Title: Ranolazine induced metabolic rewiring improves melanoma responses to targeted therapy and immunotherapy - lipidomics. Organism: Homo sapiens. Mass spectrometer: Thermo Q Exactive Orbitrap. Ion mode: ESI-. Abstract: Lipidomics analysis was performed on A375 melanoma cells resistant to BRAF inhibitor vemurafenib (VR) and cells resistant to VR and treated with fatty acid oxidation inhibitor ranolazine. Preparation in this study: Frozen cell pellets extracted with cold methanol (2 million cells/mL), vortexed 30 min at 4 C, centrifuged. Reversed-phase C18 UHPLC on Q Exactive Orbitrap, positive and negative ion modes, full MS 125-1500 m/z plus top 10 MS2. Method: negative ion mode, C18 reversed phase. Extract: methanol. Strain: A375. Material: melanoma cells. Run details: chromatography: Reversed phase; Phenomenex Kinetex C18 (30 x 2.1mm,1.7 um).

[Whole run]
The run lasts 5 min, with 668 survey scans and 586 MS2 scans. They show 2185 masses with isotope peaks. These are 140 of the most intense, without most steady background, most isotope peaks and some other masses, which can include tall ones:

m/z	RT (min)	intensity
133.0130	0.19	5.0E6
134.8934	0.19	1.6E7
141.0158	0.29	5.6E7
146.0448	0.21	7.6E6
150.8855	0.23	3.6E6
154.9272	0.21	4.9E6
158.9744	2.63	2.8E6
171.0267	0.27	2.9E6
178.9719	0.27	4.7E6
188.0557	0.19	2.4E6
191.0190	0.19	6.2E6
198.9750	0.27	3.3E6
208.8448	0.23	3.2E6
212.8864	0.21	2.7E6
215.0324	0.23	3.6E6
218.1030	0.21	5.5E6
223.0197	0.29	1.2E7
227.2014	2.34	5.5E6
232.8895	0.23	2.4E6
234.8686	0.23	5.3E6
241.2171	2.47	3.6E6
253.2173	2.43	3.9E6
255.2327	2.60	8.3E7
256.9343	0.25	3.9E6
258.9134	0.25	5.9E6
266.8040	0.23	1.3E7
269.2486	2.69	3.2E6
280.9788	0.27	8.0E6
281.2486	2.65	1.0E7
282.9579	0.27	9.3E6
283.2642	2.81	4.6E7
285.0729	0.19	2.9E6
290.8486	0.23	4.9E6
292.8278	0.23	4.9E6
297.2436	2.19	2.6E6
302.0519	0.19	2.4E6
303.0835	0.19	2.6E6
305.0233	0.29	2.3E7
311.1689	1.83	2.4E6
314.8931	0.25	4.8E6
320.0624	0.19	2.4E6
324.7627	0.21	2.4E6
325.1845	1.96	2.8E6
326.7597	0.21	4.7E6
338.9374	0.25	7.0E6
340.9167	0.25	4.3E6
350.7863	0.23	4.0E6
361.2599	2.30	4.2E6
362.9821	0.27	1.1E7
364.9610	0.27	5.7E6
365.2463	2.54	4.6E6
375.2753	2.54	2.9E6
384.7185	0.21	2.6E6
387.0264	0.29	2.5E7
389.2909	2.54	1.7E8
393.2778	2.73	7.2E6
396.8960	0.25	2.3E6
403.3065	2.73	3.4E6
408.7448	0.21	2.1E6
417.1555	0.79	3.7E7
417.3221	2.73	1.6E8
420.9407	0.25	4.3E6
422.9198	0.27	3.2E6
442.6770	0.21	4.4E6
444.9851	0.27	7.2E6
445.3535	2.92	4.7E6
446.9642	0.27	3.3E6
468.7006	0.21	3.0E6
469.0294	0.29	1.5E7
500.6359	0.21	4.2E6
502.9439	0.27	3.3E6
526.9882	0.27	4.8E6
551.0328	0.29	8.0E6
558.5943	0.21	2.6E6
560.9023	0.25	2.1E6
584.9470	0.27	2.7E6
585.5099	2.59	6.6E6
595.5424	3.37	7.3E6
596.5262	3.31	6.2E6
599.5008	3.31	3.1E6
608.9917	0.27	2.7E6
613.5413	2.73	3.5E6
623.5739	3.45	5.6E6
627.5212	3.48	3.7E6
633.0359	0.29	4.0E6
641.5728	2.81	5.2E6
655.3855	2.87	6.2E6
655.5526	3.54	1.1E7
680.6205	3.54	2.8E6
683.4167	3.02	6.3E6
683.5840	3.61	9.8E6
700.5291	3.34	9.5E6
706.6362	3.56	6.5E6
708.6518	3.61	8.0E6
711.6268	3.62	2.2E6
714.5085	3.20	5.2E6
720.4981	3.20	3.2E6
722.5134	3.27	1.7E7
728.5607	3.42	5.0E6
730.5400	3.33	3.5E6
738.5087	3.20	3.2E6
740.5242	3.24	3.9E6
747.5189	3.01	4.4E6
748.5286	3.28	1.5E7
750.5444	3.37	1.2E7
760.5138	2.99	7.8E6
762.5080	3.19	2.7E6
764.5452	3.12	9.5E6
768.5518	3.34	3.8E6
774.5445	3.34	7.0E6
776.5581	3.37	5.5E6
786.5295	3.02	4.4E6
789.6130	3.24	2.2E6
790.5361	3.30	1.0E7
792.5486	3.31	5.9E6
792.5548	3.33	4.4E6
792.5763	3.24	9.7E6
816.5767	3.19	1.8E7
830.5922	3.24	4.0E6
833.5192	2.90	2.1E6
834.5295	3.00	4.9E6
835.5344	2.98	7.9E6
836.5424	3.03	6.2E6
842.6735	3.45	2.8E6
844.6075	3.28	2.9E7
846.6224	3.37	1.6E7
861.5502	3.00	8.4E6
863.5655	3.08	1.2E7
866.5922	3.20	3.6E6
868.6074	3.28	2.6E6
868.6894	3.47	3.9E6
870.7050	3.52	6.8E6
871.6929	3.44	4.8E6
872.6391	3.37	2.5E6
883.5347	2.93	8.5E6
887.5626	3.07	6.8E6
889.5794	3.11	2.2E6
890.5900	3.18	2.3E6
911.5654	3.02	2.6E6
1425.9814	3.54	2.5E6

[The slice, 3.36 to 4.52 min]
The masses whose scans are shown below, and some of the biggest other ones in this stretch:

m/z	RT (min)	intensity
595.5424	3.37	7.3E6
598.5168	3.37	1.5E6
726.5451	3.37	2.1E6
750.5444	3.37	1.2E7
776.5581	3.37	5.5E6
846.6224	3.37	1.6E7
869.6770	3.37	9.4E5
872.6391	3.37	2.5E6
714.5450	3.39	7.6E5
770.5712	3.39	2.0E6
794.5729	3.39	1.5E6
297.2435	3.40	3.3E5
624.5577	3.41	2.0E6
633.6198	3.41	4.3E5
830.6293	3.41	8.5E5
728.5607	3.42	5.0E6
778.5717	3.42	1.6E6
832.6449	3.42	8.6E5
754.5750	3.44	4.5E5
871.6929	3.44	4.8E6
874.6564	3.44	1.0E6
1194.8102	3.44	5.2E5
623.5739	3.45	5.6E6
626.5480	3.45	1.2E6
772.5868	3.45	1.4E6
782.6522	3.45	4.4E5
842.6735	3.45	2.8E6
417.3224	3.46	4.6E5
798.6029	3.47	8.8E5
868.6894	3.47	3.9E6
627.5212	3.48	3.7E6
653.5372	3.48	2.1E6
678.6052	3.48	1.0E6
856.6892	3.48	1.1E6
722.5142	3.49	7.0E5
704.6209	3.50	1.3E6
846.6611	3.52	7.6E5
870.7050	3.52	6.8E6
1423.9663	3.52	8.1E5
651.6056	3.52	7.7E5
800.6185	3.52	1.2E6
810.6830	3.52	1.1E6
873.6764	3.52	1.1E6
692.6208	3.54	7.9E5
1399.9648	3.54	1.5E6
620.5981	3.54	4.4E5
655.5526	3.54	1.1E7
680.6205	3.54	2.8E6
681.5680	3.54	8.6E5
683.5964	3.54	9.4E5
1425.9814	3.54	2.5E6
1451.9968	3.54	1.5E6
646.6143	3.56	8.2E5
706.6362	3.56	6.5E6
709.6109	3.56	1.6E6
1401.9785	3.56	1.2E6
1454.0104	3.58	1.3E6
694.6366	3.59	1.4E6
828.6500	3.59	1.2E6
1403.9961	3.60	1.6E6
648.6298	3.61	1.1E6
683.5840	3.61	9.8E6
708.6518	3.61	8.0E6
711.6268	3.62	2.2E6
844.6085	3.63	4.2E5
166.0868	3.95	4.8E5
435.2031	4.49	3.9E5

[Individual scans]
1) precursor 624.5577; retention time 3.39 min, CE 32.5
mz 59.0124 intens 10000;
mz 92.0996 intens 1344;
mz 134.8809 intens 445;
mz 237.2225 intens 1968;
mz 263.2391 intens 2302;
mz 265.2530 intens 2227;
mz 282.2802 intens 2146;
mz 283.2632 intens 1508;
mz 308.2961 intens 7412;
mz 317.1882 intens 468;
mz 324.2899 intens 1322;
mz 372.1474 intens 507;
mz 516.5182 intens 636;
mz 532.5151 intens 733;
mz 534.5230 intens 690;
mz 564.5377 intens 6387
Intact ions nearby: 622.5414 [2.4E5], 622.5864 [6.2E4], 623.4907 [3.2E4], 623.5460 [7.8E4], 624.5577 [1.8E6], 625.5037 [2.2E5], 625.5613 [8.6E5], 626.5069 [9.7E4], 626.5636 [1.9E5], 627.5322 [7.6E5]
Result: Ion formula C38H74NO5-; adduct and structure open.

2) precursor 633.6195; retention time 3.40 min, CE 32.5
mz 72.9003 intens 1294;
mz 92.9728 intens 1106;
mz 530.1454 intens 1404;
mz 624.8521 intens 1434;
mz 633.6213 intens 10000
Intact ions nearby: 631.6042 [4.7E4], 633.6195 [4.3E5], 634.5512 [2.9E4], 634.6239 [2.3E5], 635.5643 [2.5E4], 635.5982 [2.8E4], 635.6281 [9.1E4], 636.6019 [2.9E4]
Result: Likely inorganic or metal-containing ion. Estimated probability 0.65.

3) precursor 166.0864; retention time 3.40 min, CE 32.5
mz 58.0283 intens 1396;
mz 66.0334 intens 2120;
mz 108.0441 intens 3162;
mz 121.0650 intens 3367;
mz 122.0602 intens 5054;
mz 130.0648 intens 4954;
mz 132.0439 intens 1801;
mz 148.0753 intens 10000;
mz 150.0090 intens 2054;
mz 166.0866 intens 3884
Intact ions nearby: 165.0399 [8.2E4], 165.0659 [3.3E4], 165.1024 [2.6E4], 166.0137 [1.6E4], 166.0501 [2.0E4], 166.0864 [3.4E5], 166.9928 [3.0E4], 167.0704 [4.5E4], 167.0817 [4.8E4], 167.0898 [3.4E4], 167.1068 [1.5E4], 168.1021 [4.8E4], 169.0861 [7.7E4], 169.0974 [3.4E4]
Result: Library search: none. No formula scored well. Precursor loses H2O to 148.0753, 2 H2O to 130.0648, CH3NO to 121.0650.

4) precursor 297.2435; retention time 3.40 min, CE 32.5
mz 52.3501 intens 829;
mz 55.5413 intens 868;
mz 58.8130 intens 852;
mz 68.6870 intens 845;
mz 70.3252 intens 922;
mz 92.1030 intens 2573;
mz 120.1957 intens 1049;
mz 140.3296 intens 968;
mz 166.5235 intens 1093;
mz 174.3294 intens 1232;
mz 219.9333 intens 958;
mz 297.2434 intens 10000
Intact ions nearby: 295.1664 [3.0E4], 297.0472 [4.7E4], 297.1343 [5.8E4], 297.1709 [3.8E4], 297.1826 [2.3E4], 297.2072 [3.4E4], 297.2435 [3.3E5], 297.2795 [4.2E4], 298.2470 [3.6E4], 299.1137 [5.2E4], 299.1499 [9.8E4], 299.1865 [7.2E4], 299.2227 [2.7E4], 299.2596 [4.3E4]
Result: Ion formula probably C18H33O3-. A better scan would help confirm this.

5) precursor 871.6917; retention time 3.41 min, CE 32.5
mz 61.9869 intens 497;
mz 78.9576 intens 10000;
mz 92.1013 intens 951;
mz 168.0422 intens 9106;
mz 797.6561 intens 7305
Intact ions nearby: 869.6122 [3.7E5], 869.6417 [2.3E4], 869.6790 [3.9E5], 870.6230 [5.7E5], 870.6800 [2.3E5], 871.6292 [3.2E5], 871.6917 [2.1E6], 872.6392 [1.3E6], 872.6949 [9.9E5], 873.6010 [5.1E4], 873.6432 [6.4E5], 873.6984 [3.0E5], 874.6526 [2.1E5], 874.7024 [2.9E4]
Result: C49H96N2O8P-; most likely C47H93N2O6P as [M+CH3COO]-. No structure assigned.

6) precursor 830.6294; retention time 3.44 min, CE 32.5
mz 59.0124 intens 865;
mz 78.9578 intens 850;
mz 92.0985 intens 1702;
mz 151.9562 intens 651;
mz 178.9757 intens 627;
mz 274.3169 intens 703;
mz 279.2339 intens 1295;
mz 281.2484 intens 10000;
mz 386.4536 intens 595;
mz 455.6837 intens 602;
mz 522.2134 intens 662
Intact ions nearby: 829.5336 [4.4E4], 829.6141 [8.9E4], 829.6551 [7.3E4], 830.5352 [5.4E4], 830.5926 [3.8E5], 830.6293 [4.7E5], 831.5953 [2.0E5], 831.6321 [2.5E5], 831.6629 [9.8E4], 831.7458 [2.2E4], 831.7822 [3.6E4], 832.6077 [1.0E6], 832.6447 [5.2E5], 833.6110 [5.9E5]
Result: C46H89NO9P-; most likely C44H86NO7P as [M+CH3COO]-. No structure assigned. Estimated probability 0.86. Class: Glycerophospholipids. A better scan would help confirm this.
Annotated peaks: 281.2484 C18H33O2-; 178.9757 C4H4O6P-

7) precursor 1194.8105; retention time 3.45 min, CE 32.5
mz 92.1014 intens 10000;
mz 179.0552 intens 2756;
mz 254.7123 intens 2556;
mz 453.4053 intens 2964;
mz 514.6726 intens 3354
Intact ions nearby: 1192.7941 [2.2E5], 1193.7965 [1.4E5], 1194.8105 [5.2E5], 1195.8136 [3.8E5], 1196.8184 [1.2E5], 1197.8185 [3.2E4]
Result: Ion formula probably C62H116NO20-. Some main peaks are unassigned, so the spectrum may be mixed.

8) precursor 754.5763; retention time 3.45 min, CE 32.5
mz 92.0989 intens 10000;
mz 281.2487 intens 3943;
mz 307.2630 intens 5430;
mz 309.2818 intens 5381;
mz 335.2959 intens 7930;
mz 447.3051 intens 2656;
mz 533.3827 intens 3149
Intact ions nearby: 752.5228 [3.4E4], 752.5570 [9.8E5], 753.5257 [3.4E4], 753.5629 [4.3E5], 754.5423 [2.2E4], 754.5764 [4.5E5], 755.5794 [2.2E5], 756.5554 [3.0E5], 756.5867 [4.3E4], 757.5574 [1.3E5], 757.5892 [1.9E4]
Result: Ion formula C43H81NO7P-; adduct and structure open.

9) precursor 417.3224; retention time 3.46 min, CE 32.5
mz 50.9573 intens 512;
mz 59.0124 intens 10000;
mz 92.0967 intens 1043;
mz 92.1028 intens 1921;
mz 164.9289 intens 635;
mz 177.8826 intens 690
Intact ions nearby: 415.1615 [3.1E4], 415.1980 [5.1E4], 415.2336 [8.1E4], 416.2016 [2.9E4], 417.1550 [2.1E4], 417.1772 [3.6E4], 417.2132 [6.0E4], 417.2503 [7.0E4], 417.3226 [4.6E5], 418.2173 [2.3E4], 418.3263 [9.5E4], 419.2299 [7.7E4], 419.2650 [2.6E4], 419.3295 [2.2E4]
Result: Ion formula probably C23H45O6-. A better scan would help confirm this.

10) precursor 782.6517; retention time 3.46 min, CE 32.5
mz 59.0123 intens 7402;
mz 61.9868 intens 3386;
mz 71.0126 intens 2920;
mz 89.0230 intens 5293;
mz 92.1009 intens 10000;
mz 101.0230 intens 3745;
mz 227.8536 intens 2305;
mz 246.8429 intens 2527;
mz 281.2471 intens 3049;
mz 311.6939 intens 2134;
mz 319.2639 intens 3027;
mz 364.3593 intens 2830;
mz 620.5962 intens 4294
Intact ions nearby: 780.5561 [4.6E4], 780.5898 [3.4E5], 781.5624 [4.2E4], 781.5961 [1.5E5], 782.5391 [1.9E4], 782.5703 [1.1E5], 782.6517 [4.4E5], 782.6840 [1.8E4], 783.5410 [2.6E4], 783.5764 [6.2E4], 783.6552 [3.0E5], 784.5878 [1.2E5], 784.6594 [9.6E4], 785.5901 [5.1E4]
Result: Ion formula probably C46H88NO8-. Some main peaks are unassigned, so the spectrum may be mixed.

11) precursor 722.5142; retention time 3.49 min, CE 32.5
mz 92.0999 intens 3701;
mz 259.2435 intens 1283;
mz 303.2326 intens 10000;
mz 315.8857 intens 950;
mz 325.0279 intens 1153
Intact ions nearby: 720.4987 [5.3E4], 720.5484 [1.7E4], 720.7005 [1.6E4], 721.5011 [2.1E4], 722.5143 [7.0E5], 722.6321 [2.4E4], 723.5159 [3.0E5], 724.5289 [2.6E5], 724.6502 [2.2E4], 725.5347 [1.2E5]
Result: C41H73NO7P-; most likely C41H74NO7P as [M-H]-. No structure assigned. Estimated probability 0.86. Class: Glycerophospholipids. A better scan would help confirm this.
Annotated peaks: 303.2326 C20H31O2-; 259.2435 C19H31-

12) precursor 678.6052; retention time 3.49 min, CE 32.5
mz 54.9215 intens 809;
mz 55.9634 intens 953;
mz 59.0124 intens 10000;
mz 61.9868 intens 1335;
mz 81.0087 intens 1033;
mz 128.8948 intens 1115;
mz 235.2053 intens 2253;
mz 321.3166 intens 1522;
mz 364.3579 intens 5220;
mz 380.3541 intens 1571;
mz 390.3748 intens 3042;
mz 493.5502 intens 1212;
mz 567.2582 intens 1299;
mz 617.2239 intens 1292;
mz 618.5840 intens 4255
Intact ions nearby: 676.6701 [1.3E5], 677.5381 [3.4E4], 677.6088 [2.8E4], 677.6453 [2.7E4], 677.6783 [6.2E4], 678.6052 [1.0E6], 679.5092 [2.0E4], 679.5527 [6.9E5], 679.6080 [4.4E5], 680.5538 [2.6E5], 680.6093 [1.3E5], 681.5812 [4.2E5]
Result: Ion formula C42H80NO5-; adduct and structure open.

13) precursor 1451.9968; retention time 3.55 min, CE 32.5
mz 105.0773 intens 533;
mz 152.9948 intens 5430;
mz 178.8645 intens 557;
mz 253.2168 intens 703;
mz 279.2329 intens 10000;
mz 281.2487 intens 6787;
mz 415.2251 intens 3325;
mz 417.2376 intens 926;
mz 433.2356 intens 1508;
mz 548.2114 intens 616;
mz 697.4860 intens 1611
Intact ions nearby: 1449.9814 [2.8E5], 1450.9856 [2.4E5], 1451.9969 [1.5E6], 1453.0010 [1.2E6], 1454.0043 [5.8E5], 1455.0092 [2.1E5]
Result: Ion formula probably C81H145O17P2-. Estimated probability 0.66.
Annotated peaks: 433.2356 C21H38O7P-; 415.2251 C21H36O6P-; 281.2487 C18H33O2-; 279.2329 C18H31O2-; 253.2168 C16H29O2-; 152.9948 C3H6O5P-

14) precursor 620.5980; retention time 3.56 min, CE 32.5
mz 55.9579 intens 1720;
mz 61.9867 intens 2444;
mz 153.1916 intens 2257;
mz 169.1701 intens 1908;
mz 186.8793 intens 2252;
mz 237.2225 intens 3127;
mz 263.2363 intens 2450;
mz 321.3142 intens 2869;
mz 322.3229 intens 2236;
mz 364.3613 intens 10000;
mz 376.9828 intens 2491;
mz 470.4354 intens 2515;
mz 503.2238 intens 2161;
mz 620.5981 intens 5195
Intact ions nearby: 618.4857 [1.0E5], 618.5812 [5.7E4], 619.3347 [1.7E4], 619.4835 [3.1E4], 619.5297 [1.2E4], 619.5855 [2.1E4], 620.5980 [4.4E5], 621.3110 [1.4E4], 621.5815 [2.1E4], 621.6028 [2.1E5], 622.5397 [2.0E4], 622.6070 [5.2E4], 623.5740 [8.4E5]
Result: Ion formula probably C40H78NO3-.

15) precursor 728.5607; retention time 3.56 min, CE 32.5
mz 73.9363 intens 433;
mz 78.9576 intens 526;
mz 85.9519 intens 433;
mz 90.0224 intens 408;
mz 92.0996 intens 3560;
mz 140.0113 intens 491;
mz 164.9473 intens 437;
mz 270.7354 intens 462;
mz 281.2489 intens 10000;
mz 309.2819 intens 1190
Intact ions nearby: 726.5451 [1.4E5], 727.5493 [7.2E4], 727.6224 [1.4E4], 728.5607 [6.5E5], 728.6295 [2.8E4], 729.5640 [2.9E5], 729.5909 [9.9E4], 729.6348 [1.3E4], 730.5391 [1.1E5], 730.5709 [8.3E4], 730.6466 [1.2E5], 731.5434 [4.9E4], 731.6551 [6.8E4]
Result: Tentatively the lipid PE O-36:2 (C41H80NO7P, [M-H]-). A better scan would help confirm this. Estimated probability 0.64.
Annotated peaks: 281.2489 C18H33O2-; 140.0113 C2H7NO4P-

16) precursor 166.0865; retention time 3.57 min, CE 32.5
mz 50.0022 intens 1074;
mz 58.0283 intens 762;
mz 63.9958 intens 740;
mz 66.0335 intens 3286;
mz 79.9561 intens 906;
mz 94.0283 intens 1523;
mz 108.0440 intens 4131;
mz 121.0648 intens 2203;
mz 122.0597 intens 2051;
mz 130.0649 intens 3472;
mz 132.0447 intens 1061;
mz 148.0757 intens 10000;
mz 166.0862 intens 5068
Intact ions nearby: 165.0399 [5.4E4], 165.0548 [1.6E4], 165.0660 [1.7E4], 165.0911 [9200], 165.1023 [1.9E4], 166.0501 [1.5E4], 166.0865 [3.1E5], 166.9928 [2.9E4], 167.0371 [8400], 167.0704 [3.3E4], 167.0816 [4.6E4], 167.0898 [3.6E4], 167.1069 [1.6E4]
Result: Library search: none. No formula scored well. Precursor loses H2O to 148.0757, 2 H2O to 130.0649, CH3NO to 121.0648.

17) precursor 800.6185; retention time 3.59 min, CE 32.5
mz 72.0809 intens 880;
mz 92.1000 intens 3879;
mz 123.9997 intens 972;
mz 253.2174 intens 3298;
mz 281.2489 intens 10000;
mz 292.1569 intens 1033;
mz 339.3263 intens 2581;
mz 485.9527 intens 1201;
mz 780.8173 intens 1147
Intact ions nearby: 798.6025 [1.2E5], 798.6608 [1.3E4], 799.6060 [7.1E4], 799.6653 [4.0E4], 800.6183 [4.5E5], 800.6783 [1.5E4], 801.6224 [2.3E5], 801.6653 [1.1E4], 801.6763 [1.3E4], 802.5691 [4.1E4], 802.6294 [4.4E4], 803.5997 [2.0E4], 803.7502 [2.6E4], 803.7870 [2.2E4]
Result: C45H87NO8P-; most likely C45H88NO8P as [M-H]-. No structure assigned. Estimated probability 0.93. Class: Glycerophospholipids. A better scan would help confirm this.
Annotated peaks: 339.3263 C22H43O2-; 281.2489 C18H33O2-; 253.2174 C16H29O2-; 72.0809 C4H10N-

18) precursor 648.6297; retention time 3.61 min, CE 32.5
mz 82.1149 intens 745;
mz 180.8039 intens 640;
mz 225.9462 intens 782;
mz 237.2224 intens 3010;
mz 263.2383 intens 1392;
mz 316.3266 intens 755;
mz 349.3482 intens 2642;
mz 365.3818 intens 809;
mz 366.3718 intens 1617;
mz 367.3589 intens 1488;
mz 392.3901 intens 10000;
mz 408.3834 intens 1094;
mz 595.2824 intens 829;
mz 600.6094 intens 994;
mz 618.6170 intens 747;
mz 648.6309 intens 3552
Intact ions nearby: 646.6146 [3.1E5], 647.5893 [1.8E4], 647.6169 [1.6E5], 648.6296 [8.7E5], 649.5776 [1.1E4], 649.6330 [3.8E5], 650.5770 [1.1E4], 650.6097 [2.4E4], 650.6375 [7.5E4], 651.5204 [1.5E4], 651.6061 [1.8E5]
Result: C42H83NO3, [M-H]-: Cer 42:1;O2 or an isomer (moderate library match). Belongs to ceramide.
Annotated peaks: 648.6309 C42H82NO3- precursor; 618.6170 C41H80NO2- (loss of CH2O); 408.3834 C26H50NO2-; 392.3901 C26H50NO-; 349.3482 C24H45O-; 263.2383 C18H31O-; 237.2224 C16H29O-

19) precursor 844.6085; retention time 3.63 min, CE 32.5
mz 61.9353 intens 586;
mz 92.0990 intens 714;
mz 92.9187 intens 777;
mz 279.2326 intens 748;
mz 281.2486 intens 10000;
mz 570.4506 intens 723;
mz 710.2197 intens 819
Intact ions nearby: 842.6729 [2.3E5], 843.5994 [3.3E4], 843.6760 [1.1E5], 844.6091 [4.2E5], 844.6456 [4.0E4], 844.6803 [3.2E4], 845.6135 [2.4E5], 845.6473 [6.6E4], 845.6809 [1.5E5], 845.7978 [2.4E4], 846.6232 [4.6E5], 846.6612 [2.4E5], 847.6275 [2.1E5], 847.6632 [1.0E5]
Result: Ion formula probably C46H87NO10P-. Estimated probability 0.72. Class: Glycerophospholipids.
Annotated peaks: 570.4506 C29H65NO7P-; 281.2486 C18H33O2-; 279.2326 C18H31O2-

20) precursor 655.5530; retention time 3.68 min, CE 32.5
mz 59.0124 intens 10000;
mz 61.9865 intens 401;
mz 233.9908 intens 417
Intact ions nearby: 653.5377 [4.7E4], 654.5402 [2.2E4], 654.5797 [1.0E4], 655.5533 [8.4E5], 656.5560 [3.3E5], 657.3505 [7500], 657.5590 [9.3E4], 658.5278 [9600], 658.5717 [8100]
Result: Ion formula probably C39H75O7-. A better scan would help confirm this.

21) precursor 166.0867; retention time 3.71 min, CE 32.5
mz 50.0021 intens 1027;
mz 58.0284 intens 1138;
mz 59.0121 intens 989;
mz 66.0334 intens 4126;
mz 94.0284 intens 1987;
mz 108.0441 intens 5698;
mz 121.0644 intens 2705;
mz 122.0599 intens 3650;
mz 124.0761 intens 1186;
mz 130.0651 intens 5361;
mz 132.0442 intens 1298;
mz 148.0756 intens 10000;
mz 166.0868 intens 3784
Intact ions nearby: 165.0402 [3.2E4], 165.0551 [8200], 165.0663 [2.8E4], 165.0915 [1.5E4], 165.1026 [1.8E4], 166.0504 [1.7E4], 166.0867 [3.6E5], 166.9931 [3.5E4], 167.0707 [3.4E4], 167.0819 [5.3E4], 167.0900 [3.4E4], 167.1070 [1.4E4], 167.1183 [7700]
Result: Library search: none. No formula scored well. Precursor loses H2O to 148.0756, 2 H2O to 130.0651, C2H2O to 124.0761, CH3NO to 121.0644.

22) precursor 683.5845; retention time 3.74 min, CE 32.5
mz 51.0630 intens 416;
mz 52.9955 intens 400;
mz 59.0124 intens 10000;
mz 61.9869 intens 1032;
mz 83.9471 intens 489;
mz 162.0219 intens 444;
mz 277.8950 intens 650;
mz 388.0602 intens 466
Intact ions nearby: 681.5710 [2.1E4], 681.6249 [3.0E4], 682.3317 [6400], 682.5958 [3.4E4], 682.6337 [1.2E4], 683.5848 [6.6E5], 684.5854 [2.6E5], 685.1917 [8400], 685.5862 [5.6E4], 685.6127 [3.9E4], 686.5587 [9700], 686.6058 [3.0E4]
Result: Ion formula probably C41H79O7-. A better scan would help confirm this.

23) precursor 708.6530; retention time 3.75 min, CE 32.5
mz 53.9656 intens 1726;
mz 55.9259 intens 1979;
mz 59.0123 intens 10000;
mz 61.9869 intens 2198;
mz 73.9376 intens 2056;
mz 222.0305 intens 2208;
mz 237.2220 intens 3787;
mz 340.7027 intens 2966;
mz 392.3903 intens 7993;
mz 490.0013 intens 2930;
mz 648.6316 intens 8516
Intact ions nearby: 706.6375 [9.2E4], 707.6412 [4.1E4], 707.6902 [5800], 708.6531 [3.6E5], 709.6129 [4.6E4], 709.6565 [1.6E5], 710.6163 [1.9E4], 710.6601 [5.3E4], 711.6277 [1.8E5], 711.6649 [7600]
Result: Appears at about the same time as scan 18, and together they fit one molecule, C42H83NO3, as [M-H]- there and [M+CH3COO]- here. So this ion is probably C44H86NO5-.

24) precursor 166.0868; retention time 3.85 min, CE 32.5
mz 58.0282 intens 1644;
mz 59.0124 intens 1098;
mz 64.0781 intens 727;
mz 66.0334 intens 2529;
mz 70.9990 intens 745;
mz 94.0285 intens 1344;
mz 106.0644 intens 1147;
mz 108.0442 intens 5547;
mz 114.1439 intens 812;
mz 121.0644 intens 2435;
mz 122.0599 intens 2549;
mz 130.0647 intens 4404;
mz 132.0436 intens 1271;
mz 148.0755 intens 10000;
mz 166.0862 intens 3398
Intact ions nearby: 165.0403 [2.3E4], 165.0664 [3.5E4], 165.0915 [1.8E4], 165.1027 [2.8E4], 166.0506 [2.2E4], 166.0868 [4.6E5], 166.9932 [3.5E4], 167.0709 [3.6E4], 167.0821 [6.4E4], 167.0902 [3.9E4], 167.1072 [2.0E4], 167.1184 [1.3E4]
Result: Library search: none. No formula scored well. Precursor loses H2O to 148.0755, 2 H2O to 130.0647, CH3NO to 121.0644, C2H4O2 to 106.0644.

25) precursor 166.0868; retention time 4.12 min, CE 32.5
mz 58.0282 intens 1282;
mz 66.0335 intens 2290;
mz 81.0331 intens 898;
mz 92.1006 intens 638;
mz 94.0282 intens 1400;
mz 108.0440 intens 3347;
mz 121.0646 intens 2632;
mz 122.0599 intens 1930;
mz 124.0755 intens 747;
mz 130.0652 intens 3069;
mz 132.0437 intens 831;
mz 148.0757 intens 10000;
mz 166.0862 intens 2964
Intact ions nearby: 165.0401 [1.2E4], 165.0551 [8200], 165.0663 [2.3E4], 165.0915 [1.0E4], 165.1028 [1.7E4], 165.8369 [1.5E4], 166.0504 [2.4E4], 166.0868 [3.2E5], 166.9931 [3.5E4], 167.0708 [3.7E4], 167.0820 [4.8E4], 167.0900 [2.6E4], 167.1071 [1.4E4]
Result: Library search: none. No formula scored well. Precursor loses H2O to 148.0757, 2 H2O to 130.0652, CH3NO to 121.0646.

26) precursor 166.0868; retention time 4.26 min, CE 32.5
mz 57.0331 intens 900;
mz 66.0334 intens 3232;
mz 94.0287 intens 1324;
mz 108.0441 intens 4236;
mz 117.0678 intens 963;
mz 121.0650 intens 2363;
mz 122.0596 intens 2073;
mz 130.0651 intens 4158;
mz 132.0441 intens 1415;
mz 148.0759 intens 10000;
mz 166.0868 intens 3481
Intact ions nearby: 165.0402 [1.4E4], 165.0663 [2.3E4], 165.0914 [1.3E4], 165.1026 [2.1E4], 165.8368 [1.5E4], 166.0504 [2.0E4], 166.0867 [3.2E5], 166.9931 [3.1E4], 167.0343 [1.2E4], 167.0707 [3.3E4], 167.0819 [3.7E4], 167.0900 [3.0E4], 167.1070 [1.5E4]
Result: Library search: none. No formula scored well. Precursor loses H2O to 148.0759, 2 H2O to 130.0651, CH3NO to 121.0650.

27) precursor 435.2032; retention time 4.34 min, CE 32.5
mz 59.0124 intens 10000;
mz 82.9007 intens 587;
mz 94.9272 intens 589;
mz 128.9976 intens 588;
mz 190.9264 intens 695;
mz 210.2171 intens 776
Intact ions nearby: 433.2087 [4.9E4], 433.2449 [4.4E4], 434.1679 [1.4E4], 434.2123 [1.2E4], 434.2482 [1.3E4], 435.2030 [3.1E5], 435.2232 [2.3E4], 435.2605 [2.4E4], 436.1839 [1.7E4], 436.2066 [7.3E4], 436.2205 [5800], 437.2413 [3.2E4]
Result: Ion formula probably C23H31O8-. A better scan would help confirm this.

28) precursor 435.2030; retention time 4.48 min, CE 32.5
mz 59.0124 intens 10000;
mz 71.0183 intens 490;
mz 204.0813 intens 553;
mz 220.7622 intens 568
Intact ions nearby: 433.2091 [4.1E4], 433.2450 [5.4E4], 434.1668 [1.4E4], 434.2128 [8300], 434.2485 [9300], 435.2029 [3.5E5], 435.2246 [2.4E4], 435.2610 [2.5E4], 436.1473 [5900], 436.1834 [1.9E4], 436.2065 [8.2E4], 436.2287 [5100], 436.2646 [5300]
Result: Ion formula probably C23H31O8-.

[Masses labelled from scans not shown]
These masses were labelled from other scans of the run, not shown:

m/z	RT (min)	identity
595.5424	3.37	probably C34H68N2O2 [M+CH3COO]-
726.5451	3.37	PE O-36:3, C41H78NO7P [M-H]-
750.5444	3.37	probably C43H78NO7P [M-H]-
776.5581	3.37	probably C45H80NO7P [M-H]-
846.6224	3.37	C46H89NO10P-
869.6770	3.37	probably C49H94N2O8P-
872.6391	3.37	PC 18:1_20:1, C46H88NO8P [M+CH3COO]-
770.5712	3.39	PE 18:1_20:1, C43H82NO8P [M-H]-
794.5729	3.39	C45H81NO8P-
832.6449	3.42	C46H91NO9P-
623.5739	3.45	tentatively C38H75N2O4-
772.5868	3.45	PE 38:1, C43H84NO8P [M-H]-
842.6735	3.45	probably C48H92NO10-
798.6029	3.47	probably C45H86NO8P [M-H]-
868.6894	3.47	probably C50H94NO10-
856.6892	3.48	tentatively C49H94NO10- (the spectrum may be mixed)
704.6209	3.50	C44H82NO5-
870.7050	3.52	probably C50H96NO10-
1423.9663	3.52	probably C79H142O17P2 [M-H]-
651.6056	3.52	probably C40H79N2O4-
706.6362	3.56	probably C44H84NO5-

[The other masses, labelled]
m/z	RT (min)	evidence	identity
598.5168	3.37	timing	probably [M+NO3]- of the molecule that gives 595.5424 (C34H68N2O2)
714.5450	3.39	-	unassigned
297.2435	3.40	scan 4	tentatively C18H33O3-
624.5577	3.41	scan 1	probably C38H74NO5-
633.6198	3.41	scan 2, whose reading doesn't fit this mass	unassigned
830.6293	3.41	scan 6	probably C44H86NO7P [M+CH3COO]-
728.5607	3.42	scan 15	tentatively PE O-36:2, C41H80NO7P [M-H]-
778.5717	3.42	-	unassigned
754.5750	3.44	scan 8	probably C43H81NO7P-
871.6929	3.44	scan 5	probably C47H93N2O6P [M+CH3COO]-
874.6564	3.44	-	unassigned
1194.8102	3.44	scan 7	tentatively C62H116NO20- (the spectrum may be mixed)
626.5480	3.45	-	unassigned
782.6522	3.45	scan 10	tentatively C46H88NO8- (the spectrum may be mixed)
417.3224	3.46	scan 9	tentatively C23H45O6-
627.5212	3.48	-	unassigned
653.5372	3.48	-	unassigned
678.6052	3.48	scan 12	probably C42H80NO5-
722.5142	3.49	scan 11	probably C41H74NO7P [M-H]-
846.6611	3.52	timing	probably [M+Cl]- of the molecule that gives 870.7050 (C48H93NO8)
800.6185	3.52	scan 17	probably C45H88NO8P [M-H]-
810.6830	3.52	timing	probably [M-H]- of the molecule that gives 870.7050 (C48H93NO8)
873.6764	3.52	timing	probably [M+NO3]- of the molecule that gives 870.7050 (C48H93NO8)
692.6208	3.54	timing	probably [M+HCOO]- of the molecule that gives 706.6362 (C42H81NO3)
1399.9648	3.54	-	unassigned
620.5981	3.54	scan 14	tentatively C40H78NO3-, which with 680.6205 and 683.5964 fits [M-H]- of C40H79NO3
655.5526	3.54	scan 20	tentatively C39H75O7-
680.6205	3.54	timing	probably [M+CH3COO]- of the molecule that gives 620.5981 (tentatively C40H79NO3)
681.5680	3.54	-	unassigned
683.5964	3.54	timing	probably [M+NO3]- of the molecule that gives 620.5981 (tentatively C40H79NO3)
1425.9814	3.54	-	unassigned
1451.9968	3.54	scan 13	tentatively C81H145O17P2-
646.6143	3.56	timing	probably [M-H]- of the molecule that gives 706.6362 (C42H81NO3)
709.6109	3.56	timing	probably [M+NO3]- of the molecule that gives 706.6362 (C42H81NO3)
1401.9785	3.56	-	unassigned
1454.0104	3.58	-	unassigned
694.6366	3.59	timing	probably [M+HCOO]- of the molecule that gives 648.6298 (tentatively Cer 42:1;O2 or an isomer)
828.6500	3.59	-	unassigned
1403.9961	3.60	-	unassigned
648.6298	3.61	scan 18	tentatively Cer 42:1;O2 or an isomer, C42H83NO3 [M-H]-
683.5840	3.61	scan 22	tentatively C41H79O7-
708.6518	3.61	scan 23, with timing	probably [M+CH3COO]- of the molecule that gives 648.6298 (tentatively Cer 42:1;O2 or an isomer)
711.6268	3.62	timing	probably [M+NO3]- of the molecule that gives 648.6298 (tentatively Cer 42:1;O2 or an isomer)
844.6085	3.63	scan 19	tentatively C46H87NO10P-
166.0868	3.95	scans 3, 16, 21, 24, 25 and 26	unassigned
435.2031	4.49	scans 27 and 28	tentatively C23H31O8-

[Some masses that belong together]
- At 3.37 min, 2 masses probably come from one molecule, C34H68N2O2: 595.5424 [M+CH3COO]- and 598.5168 [M+NO3]-.
- At 3.52 min, 4 masses probably come from one molecule, C48H93NO8: 870.7050 [M+CH3COO]-, 810.6830 [M-H]-, 846.6611 [M+Cl]- and 873.6764 [M+NO3]-.
- At 3.54 min, 3 masses probably come from one molecule, C40H79NO3: 620.5981 [M-H]-, 680.6205 [M+CH3COO]- and 683.5964 [M+NO3]-.
- At 3.56 min, 4 masses probably come from one molecule, C42H81NO3: 706.6362 [M+CH3COO]-, 646.6143 [M-H]-, 692.6208 [M+HCOO]- and 709.6109 [M+NO3]-.
- At 3.61 min, 4 masses probably come from one molecule, tentatively Cer 42:1;O2 or an isomer (C42H83NO3): 648.6298 [M-H]-, 694.6366 [M+HCOO]-, 708.6518 [M+CH3COO]- and 711.6268 [M+NO3]-.